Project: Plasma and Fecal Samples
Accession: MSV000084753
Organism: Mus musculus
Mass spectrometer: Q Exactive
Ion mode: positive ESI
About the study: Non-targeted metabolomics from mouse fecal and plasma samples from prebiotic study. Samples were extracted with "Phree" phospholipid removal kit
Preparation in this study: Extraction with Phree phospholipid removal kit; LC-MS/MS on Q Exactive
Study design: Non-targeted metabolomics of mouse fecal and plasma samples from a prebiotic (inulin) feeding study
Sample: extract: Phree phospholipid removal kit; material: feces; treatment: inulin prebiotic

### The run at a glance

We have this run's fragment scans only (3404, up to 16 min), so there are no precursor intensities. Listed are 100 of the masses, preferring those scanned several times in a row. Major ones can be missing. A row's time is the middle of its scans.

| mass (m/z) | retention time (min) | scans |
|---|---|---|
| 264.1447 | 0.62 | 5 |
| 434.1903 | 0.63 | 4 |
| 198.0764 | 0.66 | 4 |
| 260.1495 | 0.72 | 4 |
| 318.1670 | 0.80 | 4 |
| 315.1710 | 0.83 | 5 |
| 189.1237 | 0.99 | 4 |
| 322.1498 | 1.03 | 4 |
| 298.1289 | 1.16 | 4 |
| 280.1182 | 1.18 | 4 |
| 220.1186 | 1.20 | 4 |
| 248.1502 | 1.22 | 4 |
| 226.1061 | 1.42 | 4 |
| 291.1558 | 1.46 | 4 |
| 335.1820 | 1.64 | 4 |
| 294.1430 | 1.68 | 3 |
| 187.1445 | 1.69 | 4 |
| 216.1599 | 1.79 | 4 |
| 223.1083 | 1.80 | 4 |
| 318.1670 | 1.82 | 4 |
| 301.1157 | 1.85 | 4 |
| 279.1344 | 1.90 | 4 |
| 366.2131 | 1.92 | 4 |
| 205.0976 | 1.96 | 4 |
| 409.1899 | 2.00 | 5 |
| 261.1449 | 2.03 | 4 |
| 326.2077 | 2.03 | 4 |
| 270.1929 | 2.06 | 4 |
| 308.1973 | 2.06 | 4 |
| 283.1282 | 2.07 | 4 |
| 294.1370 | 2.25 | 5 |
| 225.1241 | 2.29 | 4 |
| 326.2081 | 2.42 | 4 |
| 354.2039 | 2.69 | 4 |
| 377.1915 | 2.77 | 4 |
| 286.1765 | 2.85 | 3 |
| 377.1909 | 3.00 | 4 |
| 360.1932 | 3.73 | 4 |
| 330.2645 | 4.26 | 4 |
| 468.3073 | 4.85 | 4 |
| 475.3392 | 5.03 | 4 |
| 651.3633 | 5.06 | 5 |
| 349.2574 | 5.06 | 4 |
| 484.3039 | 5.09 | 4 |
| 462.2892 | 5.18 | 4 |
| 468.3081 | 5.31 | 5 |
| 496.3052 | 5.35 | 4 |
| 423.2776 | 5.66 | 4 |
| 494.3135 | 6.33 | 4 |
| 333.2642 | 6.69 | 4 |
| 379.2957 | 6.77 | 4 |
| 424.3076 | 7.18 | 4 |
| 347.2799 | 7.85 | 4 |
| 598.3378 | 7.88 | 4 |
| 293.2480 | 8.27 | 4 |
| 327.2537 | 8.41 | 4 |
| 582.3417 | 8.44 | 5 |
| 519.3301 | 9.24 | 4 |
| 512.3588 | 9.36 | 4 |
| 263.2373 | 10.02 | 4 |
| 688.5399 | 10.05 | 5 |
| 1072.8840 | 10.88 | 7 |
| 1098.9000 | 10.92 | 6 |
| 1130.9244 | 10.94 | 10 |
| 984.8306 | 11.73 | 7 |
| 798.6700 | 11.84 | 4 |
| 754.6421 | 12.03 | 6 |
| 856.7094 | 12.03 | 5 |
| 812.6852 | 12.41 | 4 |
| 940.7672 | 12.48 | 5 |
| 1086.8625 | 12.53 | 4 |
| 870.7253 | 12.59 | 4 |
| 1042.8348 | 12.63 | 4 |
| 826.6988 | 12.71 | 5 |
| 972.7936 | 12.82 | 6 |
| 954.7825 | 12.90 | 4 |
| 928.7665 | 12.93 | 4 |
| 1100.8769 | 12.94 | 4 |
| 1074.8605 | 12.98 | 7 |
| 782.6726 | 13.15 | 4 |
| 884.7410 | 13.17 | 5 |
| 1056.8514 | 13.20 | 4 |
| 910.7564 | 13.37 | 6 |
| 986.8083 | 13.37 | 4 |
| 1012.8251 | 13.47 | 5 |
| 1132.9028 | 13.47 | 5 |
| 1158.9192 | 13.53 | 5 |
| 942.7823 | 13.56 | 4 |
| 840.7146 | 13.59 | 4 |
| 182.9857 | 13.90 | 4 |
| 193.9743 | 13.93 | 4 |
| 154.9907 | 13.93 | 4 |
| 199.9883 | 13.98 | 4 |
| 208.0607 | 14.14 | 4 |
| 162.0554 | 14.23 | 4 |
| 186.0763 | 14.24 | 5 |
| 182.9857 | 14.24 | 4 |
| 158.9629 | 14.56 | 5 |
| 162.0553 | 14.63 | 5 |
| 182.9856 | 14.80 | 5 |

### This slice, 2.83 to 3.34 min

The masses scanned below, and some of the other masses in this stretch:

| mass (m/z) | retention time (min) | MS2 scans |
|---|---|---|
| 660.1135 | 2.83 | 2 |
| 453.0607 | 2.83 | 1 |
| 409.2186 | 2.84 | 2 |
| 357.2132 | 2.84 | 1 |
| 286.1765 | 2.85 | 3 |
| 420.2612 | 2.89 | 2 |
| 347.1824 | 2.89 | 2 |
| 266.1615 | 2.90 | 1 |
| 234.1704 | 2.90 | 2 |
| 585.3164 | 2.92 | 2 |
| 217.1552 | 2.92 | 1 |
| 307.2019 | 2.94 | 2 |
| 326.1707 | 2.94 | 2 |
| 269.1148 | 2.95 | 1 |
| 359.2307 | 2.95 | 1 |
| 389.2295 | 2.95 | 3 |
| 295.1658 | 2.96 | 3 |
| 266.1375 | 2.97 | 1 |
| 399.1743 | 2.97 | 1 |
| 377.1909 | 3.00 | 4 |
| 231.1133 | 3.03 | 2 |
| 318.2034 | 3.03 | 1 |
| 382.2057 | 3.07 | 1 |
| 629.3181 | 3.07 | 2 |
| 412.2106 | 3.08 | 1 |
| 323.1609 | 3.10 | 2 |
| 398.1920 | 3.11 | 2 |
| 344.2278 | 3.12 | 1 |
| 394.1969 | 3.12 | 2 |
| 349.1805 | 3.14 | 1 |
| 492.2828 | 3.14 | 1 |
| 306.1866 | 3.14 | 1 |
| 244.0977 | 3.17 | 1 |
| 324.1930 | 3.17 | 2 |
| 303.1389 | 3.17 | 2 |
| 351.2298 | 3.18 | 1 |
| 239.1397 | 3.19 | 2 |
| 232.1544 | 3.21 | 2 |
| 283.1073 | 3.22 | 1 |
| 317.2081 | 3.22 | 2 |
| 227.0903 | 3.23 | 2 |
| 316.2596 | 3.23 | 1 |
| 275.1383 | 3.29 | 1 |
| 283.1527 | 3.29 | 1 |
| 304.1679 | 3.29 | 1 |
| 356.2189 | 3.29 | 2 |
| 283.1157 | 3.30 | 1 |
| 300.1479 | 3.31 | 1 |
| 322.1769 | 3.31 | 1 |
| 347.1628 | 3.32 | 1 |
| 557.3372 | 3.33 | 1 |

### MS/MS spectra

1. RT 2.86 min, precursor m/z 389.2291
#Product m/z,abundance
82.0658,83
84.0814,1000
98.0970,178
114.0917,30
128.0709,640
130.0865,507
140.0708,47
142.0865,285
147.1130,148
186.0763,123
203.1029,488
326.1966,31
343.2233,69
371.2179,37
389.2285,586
Likely formula C18H32N2O7 ([M+H]+, ion C18H33N2O7+). (p = 0.95).
Assigned peaks: m/z 82.0658 C5H8N+; m/z 84.0814 C5H10N+; m/z 98.0970 C6H12N+; m/z 128.0709 C6H10NO2+; m/z 130.0865 C6H12NO2+; m/z 140.0708 C7H10NO2+; m/z 142.0865 C7H12NO2+; m/z 147.1130 C6H15N2O2+; m/z 186.0763 C8H12NO4+; m/z 203.1029 C8H15N2O4+; m/z 343.2233 C17H31N2O5+ (CH2O2 lost); m/z 389.2285 C18H33N2O7+ (precursor)

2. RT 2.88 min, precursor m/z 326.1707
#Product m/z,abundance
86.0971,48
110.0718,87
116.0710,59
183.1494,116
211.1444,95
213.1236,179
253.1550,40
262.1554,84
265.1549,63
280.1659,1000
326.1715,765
Ion formula C15H24N3O5+; adduct and structure open. (p = 0.94).
Assigned peaks: m/z 86.0971 C5H12N+; m/z 110.0718 C5H8N3+; m/z 116.0710 C5H10NO2+; m/z 183.1494 C10H19N2O+; m/z 211.1444 C11H19N2O2+; m/z 213.1236 C10H17N2O3+; m/z 262.1554 C14H20N3O2+ (CH2O2 + H2O lost); m/z 265.1549 C14H21N2O3+ (CH3NO2 lost); m/z 280.1659 C14H22N3O3+ (CH2O2 lost); m/z 326.1715 C15H24N3O5+ (precursor)

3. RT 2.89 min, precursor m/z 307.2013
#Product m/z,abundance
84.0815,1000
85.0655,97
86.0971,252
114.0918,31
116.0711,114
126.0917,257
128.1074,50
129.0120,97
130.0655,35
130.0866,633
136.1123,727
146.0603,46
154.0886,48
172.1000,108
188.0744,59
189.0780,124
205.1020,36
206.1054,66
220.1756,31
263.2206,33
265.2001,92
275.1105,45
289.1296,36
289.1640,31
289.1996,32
Likely formula C17H26N2O3 ([M+H]+, ion C17H27N2O3+). (p = 0.94).
Chance of each structure for C17H26N2O3 [M+H]+: CC(=O)NC(CCCCNCCCc1ccccc1)C(=O)O (in silico), p=19%; none of these, p=81%
Assigned peaks: m/z 84.0815 C5H10N+; m/z 85.0655 C5H9O+; m/z 86.0971 C5H12N+; m/z 116.0711 C5H10NO2+; m/z 126.0917 C7H12NO+; m/z 128.1074 C7H14NO+; m/z 130.0866 C6H12NO2+; m/z 136.1123 C9H14N+; m/z 146.0603 C9H8NO+; m/z 172.1000 C11H12N2+•; m/z 189.0780 C11H11NO2+•

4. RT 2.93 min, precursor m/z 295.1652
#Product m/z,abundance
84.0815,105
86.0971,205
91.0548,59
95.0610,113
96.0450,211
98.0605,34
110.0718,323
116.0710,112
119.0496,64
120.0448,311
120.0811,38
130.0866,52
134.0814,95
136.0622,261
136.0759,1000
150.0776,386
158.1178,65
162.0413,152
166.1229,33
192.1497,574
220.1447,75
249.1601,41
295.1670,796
Likely formula C15H22N2O4 ([M+H]+, ion C15H23N2O4+). (p = 0.90).
Assigned peaks: m/z 84.0815 C5H10N+; m/z 86.0971 C5H12N+; m/z 91.0548 C7H7+; m/z 95.0610 C5H7N2+; m/z 96.0450 C5H6NO+; m/z 116.0710 C5H10NO2+; m/z 119.0496 C8H7O+; m/z 120.0448 C7H6NO+; m/z 130.0866 C6H12NO2+; m/z 134.0814 C5H12NO3+; m/z 136.0759 C8H10NO+; m/z 158.1178 C8H16NO2+; m/z 249.1601 C14H21N2O2+ (CH2O2 lost); m/z 295.1670 C15H23N2O4+ (precursor)

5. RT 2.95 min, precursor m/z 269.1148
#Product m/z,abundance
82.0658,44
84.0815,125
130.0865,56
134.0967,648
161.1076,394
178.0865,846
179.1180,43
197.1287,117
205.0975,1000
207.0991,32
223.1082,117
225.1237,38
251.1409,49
Likely formula C12H16N2O5 ([M+H]+, ion C12H17N2O5+). (p = 0.98). Class: Carboxylic acids and derivatives.
Chance of each structure for C12H16N2O5 [M+H]+: NC(CCCCn1c(C=O)ccc1C(=O)O)C(=O)O (in silico), p=18%; none of these, p=82%
Assigned peaks: m/z 82.0658 C5H8N+; m/z 84.0815 C5H10N+; m/z 130.0865 C6H12NO2+; m/z 134.0967 C9H12N+; m/z 161.1076 C10H13N2+; m/z 178.0865 C10H12NO2+ (C2H5NO3 lost); m/z 179.1180 C10H15N2O+ (C2H2O4 lost); m/z 197.1287 C10H17N2O2+ (C2O3 lost); m/z 205.0975 C11H13N2O2+ (CH2O2 + H2O lost); m/z 223.1082 C11H15N2O3+ (CH2O2 lost)

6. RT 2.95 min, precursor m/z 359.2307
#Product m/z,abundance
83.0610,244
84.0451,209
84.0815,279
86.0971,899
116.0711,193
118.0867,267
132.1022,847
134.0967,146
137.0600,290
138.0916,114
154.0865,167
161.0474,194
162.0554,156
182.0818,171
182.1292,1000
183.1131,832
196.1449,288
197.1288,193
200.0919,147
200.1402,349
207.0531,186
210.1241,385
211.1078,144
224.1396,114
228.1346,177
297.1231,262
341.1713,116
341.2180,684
Likely formula C16H30N4O5 ([M+H]+, ion C16H31N4O5+). (p = 0.99).
Assigned peaks: m/z 83.0610 C4H7N2+; m/z 84.0451 C4H6NO+; m/z 84.0815 C5H10N+; m/z 86.0971 C5H12N+; m/z 116.0711 C5H10NO2+; m/z 118.0867 C5H12NO2+; m/z 132.1022 C6H14NO2+; m/z 134.0967 C9H12N+; m/z 137.0600 C8H9O2+; m/z 138.0916 C8H12NO+; m/z 154.0865 C8H12NO2+; m/z 161.0474 C9H7NO2+•; m/z 162.0554 C9H8NO2+; m/z 182.0818 C9H12NO3+; m/z 182.1292 C9H16N3O+; m/z 183.1131 C9H15N2O2+; m/z 196.1449 C10H18N3O+; m/z 197.1288 C10H17N2O2+; m/z 200.0919 C9H14NO4+; m/z 200.1402 C9H18N3O2+; m/z 210.1241 C10H16N3O2+; m/z 211.1078 C10H15N2O3+; m/z 224.1396 C11H18N3O2+; m/z 228.1346 C10H18N3O3+; m/z 341.2180 C16H29N4O4+ (H2O lost)

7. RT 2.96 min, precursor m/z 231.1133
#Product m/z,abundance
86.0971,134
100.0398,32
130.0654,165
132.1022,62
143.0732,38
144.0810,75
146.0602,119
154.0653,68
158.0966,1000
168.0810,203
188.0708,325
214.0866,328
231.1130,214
C13H14N2O2, seen as [M+H]+. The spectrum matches Tetrahydroharman-3-carboxylic acid, CC1NC(C(=O)O)Cc2c1[nH]c1ccccc21 (MSI level 2).
Assigned peaks: m/z 130.0654 C9H8N+ indolylmethyl (quinolinium); m/z 144.0810 C10H10N+ (C3H5NO2 lost); m/z 146.0602 C9H8NO+ (C4H7NO lost); m/z 154.0653 C11H8N+ (C2H7NO2 lost); m/z 158.0966 C11H12N+ (C2H3NO2 lost); m/z 168.0810 C12H10N+ (CH5NO2 lost); m/z 188.0708 C11H10NO2+ (C2H5N lost); m/z 214.0866 C13H12NO2+ (NH3 lost); m/z 231.1130 C13H15N2O2+ (precursor)

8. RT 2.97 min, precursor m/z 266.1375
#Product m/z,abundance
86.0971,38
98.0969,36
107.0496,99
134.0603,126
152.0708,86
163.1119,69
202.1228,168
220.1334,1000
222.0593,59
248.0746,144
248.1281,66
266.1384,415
Ion formula C14H20NO4+; adduct and structure open. (p = 1.00).
Assigned peaks: m/z 107.0496 C7H7O+; m/z 134.0603 C8H8NO+; m/z 152.0708 C8H10NO2+; m/z 163.1119 C11H15O+; m/z 202.1228 C13H16NO+ (CH2O2 + H2O lost); m/z 220.1334 C13H18NO2+ (CH2O2 lost); m/z 248.1281 C14H18NO3+ (H2O lost); m/z 266.1384 C14H20NO4+ (precursor)

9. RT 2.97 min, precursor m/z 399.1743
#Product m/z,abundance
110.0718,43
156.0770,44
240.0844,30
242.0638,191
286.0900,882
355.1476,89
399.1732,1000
Likely formula C16H28N2O8 ([M+Na]+, ion C16H28N2NaO8+). Another ion of the same compound would help confirm this. (p = 0.90).
Assigned peaks: m/z 242.0638 C8H13NNaO6+; m/z 286.0900 C10H17NNaO7+; m/z 355.1476 C14H24N2NaO7+ (C2H4O lost); m/z 399.1732 C16H28N2NaO8+ (precursor)

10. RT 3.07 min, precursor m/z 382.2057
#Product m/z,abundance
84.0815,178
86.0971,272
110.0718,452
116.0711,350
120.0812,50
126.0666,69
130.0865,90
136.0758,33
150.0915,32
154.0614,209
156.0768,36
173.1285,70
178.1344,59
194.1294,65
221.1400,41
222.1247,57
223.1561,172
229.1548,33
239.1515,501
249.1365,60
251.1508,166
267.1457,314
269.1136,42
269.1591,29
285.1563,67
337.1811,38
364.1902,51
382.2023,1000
By mass alone: 156.0768 C6H10N3O2+, 154.0614 C6H8N3O2+, 120.0812 C8H10N+, 116.0711 C5H10NO2+, 86.0971 C5H12N+, 84.0815 C5H10N+. Often a marker: 86.0971 (leucine or isoleucine immonium), 84.0815 (lysine or pipecolate immonium); isomers are possible.

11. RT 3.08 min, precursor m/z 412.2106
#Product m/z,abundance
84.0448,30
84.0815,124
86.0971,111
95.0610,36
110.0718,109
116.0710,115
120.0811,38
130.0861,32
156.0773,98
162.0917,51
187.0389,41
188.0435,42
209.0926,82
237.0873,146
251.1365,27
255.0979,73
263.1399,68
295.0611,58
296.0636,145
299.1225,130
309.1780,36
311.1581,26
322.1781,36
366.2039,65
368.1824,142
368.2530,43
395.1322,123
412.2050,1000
Ranked ion formulas (unconfirmed): C19H30N3O7+ 0.10. Precursor loses CH2O2 to 366.2039. By mass alone: 120.0811 C8H10N+, 116.0710 C5H10NO2+, 95.0610 C5H7N2+, 86.0971 C5H12N+, 84.0815 C5H10N+, 84.0448 C4H6NO+. Often a marker: 120.0811 (phenylalanine immonium), 86.0971 (leucine or isoleucine immonium), 84.0815 (lysine or pipecolate immonium); isomers are possible.

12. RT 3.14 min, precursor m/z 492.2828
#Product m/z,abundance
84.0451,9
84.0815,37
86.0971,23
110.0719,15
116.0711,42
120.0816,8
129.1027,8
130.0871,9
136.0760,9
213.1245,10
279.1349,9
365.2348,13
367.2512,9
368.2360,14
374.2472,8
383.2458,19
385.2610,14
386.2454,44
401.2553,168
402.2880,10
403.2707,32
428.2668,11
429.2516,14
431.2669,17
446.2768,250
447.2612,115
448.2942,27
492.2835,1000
Likely formula C24H37N5O6 ([M+H]+, ion C24H38N5O6+). (p = 0.71).
Chance of each structure for C24H37N5O6 [M+H]+: O=COCN1CCCN2CCN(CC(=O)O)CCCN(CC1)CC(Cc1ccc([N+](=O)[O-])cc1)C2, p=35%; none of these, p=65%
Assigned peaks: m/z 84.0815 C5H10N+; m/z 86.0971 C5H12N+; m/z 110.0719 C5H8N3+; m/z 116.0711 C5H10NO2+; m/z 368.2360 C22H30N3O2+; m/z 386.2454 C22H32N3O3+; m/z 401.2553 C22H33N4O3+ (C2H5NO3 lost); m/z 402.2880 C22H36N5O2+ (C2H2O4 lost); m/z 403.2707 C22H35N4O3+ (C2H3NO3 lost); m/z 428.2668 C23H34N5O3+ (CH2O2 + H2O lost); m/z 429.2516 C23H33N4O4+ (CH5NO2 lost); m/z 431.2669 C23H35N4O4+ (CH3NO2 lost); m/z 446.2768 C23H36N5O4+ (CH2O2 lost); m/z 447.2612 C23H35N4O5+ (CH3NO lost); m/z 448.2942 C23H38N5O4+ (CO2 lost); m/z 492.2835 C24H38N5O6+ (precursor)

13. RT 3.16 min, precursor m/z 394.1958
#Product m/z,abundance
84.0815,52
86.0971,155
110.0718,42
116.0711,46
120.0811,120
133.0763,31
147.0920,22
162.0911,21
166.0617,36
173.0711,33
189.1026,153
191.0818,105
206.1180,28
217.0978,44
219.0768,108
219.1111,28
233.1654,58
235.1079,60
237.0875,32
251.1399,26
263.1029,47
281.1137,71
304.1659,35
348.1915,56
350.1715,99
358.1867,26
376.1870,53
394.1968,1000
Likely formula C19H27N3O6 ([M+H]+, ion C19H28N3O6+). A better scan would help confirm this. (p = 0.75).
Chance of each structure for C19H27N3O6 [M+H]+: Leu-Phe-Asp, CC(C)CC(N)C(=O)NC(Cc1ccccc1)C(=O)NC(CC(=O)O)C(=O)O, p=16%; Ile-Phe-Asp, CCC(C)C(N)C(=O)NC(Cc1ccccc1)C(=O)NC(CC(=O)O)C(=O)O, p=7%; Leu-Asp-Phe, CC(C)CC(N)C(=O)NC(CC(=O)O)C(=O)NC(Cc1ccccc1)C(=O)O, p=5%; Phe-Leu-Asp, CC(C)CC(NC(=O)C(N)Cc1ccccc1)C(=O)NC(CC(=O)O)C(=O)O, p=4%; Asp-Phe-Leu, CC(C)CC(NC(=O)C(Cc1ccccc1)NC(=O)C(N)CC(=O)O)C(=O)O, p=4%; none of these, p=64%
Assigned peaks: m/z 84.0815 C5H10N+; m/z 86.0971 C5H12N+; m/z 110.0718 C5H8N3+; m/z 116.0711 C5H10NO2+; m/z 120.0811 C8H10N+; m/z 133.0763 C8H9N2+; m/z 147.0920 C9H11N2+; m/z 162.0911 C10H12NO+; m/z 166.0617 C7H8N3O2+; m/z 173.0711 C10H9N2O+; m/z 189.1026 C11H13N2O+; m/z 191.0818 C10H11N2O2+; m/z 206.1180 C12H16NO2+; m/z 217.0978 C12H13N2O2+; m/z 219.0768 C11H11N2O3+; m/z 233.1654 C14H21N2O+; m/z 235.1079 C12H15N2O3+; m/z 237.0875 C11H13N2O4+; m/z 251.1399 C13H19N2O3+; m/z 263.1029 C13H15N2O4+; m/z 281.1137 C13H17N2O5+; m/z 304.1659 C16H22N3O3+ (C3H6O3 lost); m/z 348.1915 C18H26N3O4+ (CH2O2 lost); m/z 350.1715 C17H24N3O5+ (C2H4O lost); m/z 376.1870 C19H26N3O5+ (H2O lost); m/z 394.1968 C19H28N3O6+ (precursor)

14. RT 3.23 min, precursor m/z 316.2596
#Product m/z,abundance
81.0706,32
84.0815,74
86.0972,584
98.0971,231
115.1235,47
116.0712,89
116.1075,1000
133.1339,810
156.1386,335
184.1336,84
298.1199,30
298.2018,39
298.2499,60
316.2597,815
Ranked ion formulas (unconfirmed): C16H34N3O3+ 0.89. The first would be C16H33N3O3 as [M+H]+. Under C16H34N3O3+: fragments: 298.2499 C16H32N3O2+, 184.1336 C10H18NO2+, 156.1386 C9H18NO+, 133.1339 C6H17N2O+, 116.1075 C6H14NO+, 116.0712 C5H10NO2+, 115.1235 C6H15N2+, 98.0971 C6H12N+, 86.0972 C5H12N+, 84.0815 C5H10N+.

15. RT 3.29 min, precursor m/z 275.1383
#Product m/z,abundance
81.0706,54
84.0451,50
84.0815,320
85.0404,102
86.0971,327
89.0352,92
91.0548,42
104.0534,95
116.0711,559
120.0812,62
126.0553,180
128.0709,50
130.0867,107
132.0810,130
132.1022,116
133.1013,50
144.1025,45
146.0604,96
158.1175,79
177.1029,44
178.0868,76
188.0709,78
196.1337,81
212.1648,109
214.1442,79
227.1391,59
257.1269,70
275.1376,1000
Ranked ion formulas (unconfirmed): C15H19N2O3+ 0.69. The first would be C15H18N2O3 as [M+H]+. Under C15H19N2O3+: fragment formulas: 188.0709 C11H10NO2+, 178.0868 C10H12NO2+, 177.1029 C10H13N2O+, 146.0604 C9H8NO+, 144.1025 C7H14NO2+, 133.1013 C10H13+, 132.1022 C6H14NO2+, 132.0810 C9H10N+, 130.0867 C6H12NO2+, 128.0709 C6H10NO2+, 126.0553 C6H8NO2+, 120.0812 C8H10N+, 116.0711 C5H10NO2+, 91.0548 C7H7+, 89.0352 C2H5N2O2+, 86.0971 C5H12N+, 85.0404 C3H5N2O+, 84.0815 C5H10N+, 84.0451 C4H6NO+, 81.0706 C6H9+. Precursor loses H2O to 257.1269.

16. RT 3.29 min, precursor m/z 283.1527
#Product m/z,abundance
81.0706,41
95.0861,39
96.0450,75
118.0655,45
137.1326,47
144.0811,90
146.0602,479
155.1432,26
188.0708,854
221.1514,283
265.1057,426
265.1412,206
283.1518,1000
Best ion formula, uncertain: C13H24NaO5+. Another ion of the same compound would help confirm this.

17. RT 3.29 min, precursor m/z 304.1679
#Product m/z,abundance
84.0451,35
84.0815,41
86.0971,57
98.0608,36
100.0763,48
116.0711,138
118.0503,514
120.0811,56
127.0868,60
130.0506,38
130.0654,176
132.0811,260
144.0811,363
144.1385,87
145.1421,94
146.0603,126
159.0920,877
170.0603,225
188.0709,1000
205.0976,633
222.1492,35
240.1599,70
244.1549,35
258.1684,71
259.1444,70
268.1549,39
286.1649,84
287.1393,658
Likely Val-trp, CC(C)C(N)C(=O)NC(Cc1c[nH]c2ccccc12)C(=O)O or a close isomer (C16H21N3O3, [M+H]+). (p = 0.74).
Chance of each structure for C16H21N3O3 [M+H]+: Val-trp, CC(C)C(N)C(=O)NC(Cc1c[nH]c2ccccc12)C(=O)O, p=24%; tryptophylvaline, CC(C)C(NC(=O)C(N)Cc1c[nH]c2ccccc12)C(=O)O, p=9%; none of these, p=67%
Assigned peaks: m/z 84.0815 C5H10N+; m/z 86.0971 C5H12N+; m/z 100.0763 C5H10NO+; m/z 116.0711 C5H10NO2+; m/z 118.0503 C4H8NO3+; m/z 120.0811 C8H10N+; m/z 127.0868 C6H11N2O+; m/z 130.0654 C9H8N+; m/z 132.0811 C9H10N+; m/z 144.0811 C10H10N+; m/z 144.1385 C8H18NO+; m/z 146.0603 C9H8NO+; m/z 159.0920 C10H11N2+; m/z 170.0603 C11H8NO+; m/z 188.0709 C11H10NO2+; m/z 205.0976 C11H13N2O2+ (C5H9NO lost); m/z 259.1444 C15H19N2O2+ (CH3NO lost); m/z 287.1393 C16H19N2O3+ (NH3 lost)

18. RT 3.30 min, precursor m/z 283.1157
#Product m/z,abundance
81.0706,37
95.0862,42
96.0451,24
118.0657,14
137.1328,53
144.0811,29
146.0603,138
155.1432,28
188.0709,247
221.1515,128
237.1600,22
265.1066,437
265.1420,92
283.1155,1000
Best ion formula, uncertain: C12H20NaO6+.

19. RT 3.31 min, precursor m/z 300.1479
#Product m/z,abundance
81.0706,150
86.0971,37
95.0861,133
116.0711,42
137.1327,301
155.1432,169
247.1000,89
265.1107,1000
Best ion formula, uncertain: C11H26NO6S+. (p = 0.73).
Assigned peaks: m/z 81.0706 C6H9+; m/z 95.0861 C7H11+; m/z 137.1327 C10H17+; m/z 155.1432 C10H19O+; m/z 247.1000 C11H19O4S+ (2 H2O + NH3 lost); m/z 265.1107 C11H21O5S+ (H2O + NH3 lost)

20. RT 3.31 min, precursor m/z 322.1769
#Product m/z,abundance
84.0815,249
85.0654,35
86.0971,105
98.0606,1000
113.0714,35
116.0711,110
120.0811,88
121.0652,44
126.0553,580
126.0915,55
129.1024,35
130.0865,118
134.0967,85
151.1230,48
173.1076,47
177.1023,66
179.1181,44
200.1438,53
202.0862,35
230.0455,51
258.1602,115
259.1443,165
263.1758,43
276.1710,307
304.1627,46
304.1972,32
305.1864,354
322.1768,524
[M+H]+ of C16H23N3O4; a weak lead is Val-Gly-Phe, CC(C)C(N)C(=O)NCC(=O)NC(Cc1ccccc1)C(=O)O or something close to it. A better scan would help confirm this. (p = 0.66).
Assigned peaks: m/z 84.0815 C5H10N+; m/z 86.0971 C5H12N+; m/z 98.0606 C5H8NO+; m/z 116.0711 C5H10NO2+; m/z 120.0811 C8H10N+; m/z 121.0652 C8H9O+; m/z 126.0553 C6H8NO2+; m/z 126.0915 C7H12NO+; m/z 130.0865 C6H12NO2+; m/z 134.0967 C9H12N+; m/z 151.1230 C9H15N2+; m/z 173.1076 C11H13N2+; m/z 177.1023 C10H13N2O+; m/z 179.1181 C10H15N2O+; m/z 200.1438 C14H18N+; m/z 258.1602 C15H20N3O+ (CH2O2 + H2O lost); m/z 259.1443 C15H19N2O2+ (CH5NO2 lost); m/z 263.1758 C15H23N2O2+ (CHNO2 lost); m/z 276.1710 C15H22N3O2+ (CH2O2 lost); m/z 322.1768 C16H24N3O4+ (precursor)

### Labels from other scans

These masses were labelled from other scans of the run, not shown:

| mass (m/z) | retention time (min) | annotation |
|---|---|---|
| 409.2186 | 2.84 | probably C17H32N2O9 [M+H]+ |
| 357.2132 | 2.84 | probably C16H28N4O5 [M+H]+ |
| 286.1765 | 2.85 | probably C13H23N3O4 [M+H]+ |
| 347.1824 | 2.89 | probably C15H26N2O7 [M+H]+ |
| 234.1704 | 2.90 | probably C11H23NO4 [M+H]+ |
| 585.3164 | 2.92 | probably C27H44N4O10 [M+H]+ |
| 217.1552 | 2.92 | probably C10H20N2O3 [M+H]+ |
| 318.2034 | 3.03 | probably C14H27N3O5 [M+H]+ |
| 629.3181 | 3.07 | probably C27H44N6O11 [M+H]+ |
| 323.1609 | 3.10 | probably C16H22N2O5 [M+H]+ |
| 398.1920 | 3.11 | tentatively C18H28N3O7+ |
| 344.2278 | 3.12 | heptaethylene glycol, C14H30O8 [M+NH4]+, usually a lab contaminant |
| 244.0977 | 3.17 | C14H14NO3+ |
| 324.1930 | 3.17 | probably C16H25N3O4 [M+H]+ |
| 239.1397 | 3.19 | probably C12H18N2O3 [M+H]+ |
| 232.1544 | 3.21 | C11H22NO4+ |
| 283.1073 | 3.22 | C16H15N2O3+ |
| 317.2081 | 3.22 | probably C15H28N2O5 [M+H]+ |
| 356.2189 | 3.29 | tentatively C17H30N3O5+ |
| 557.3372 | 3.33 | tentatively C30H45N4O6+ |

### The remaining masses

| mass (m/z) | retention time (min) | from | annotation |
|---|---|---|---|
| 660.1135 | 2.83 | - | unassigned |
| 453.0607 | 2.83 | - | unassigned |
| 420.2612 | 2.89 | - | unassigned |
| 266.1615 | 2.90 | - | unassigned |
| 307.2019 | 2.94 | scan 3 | probably C17H26N2O3 [M+H]+ |
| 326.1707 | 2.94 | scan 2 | C15H24N3O5+ |
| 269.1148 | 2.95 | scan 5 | probably C12H16N2O5 [M+H]+ |
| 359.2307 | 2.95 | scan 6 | probably C16H30N4O5 [M+H]+ |
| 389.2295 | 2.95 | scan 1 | probably C18H32N2O7 [M+H]+ |
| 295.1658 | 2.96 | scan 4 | probably C15H22N2O4 [M+H]+ |
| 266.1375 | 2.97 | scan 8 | C14H20NO4+ |
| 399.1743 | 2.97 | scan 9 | probably C16H28N2O8 [M+Na]+ |
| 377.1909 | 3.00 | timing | probably [M+H]+ of the molecule that gives 399.1743 (C16H28N2O8) |
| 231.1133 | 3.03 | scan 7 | putatively Tetrahydroharman-3-carboxylic acid, C13H14N2O2 [M+H]+ |
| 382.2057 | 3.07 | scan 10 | unassigned |
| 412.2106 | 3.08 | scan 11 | unassigned |
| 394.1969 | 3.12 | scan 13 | probably C19H27N3O6 [M+H]+ |
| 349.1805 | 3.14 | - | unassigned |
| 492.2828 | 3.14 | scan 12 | probably C24H37N5O6 [M+H]+ |
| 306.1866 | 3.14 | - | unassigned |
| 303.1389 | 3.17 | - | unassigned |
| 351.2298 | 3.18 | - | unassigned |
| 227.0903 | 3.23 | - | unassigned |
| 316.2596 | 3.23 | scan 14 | unassigned |
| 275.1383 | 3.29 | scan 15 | unassigned |
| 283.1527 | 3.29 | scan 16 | tentatively C13H24NaO5+ |
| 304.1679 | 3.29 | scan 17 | likely Val-trp or an isomer, C16H21N3O3 [M+H]+ |
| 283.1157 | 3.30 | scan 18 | tentatively C12H20NaO6+ |
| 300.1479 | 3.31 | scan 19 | tentatively C11H26NO6S+ |
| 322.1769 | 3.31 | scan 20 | tentatively Val-Gly-Phe or an isomer, C16H23N3O4 [M+H]+ |
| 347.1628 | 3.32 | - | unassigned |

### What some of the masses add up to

- At 2.97 min, 2 masses probably come from one molecule, C16H28N2O8: 399.1743 [M+Na]+ and 377.1909 [M+H]+.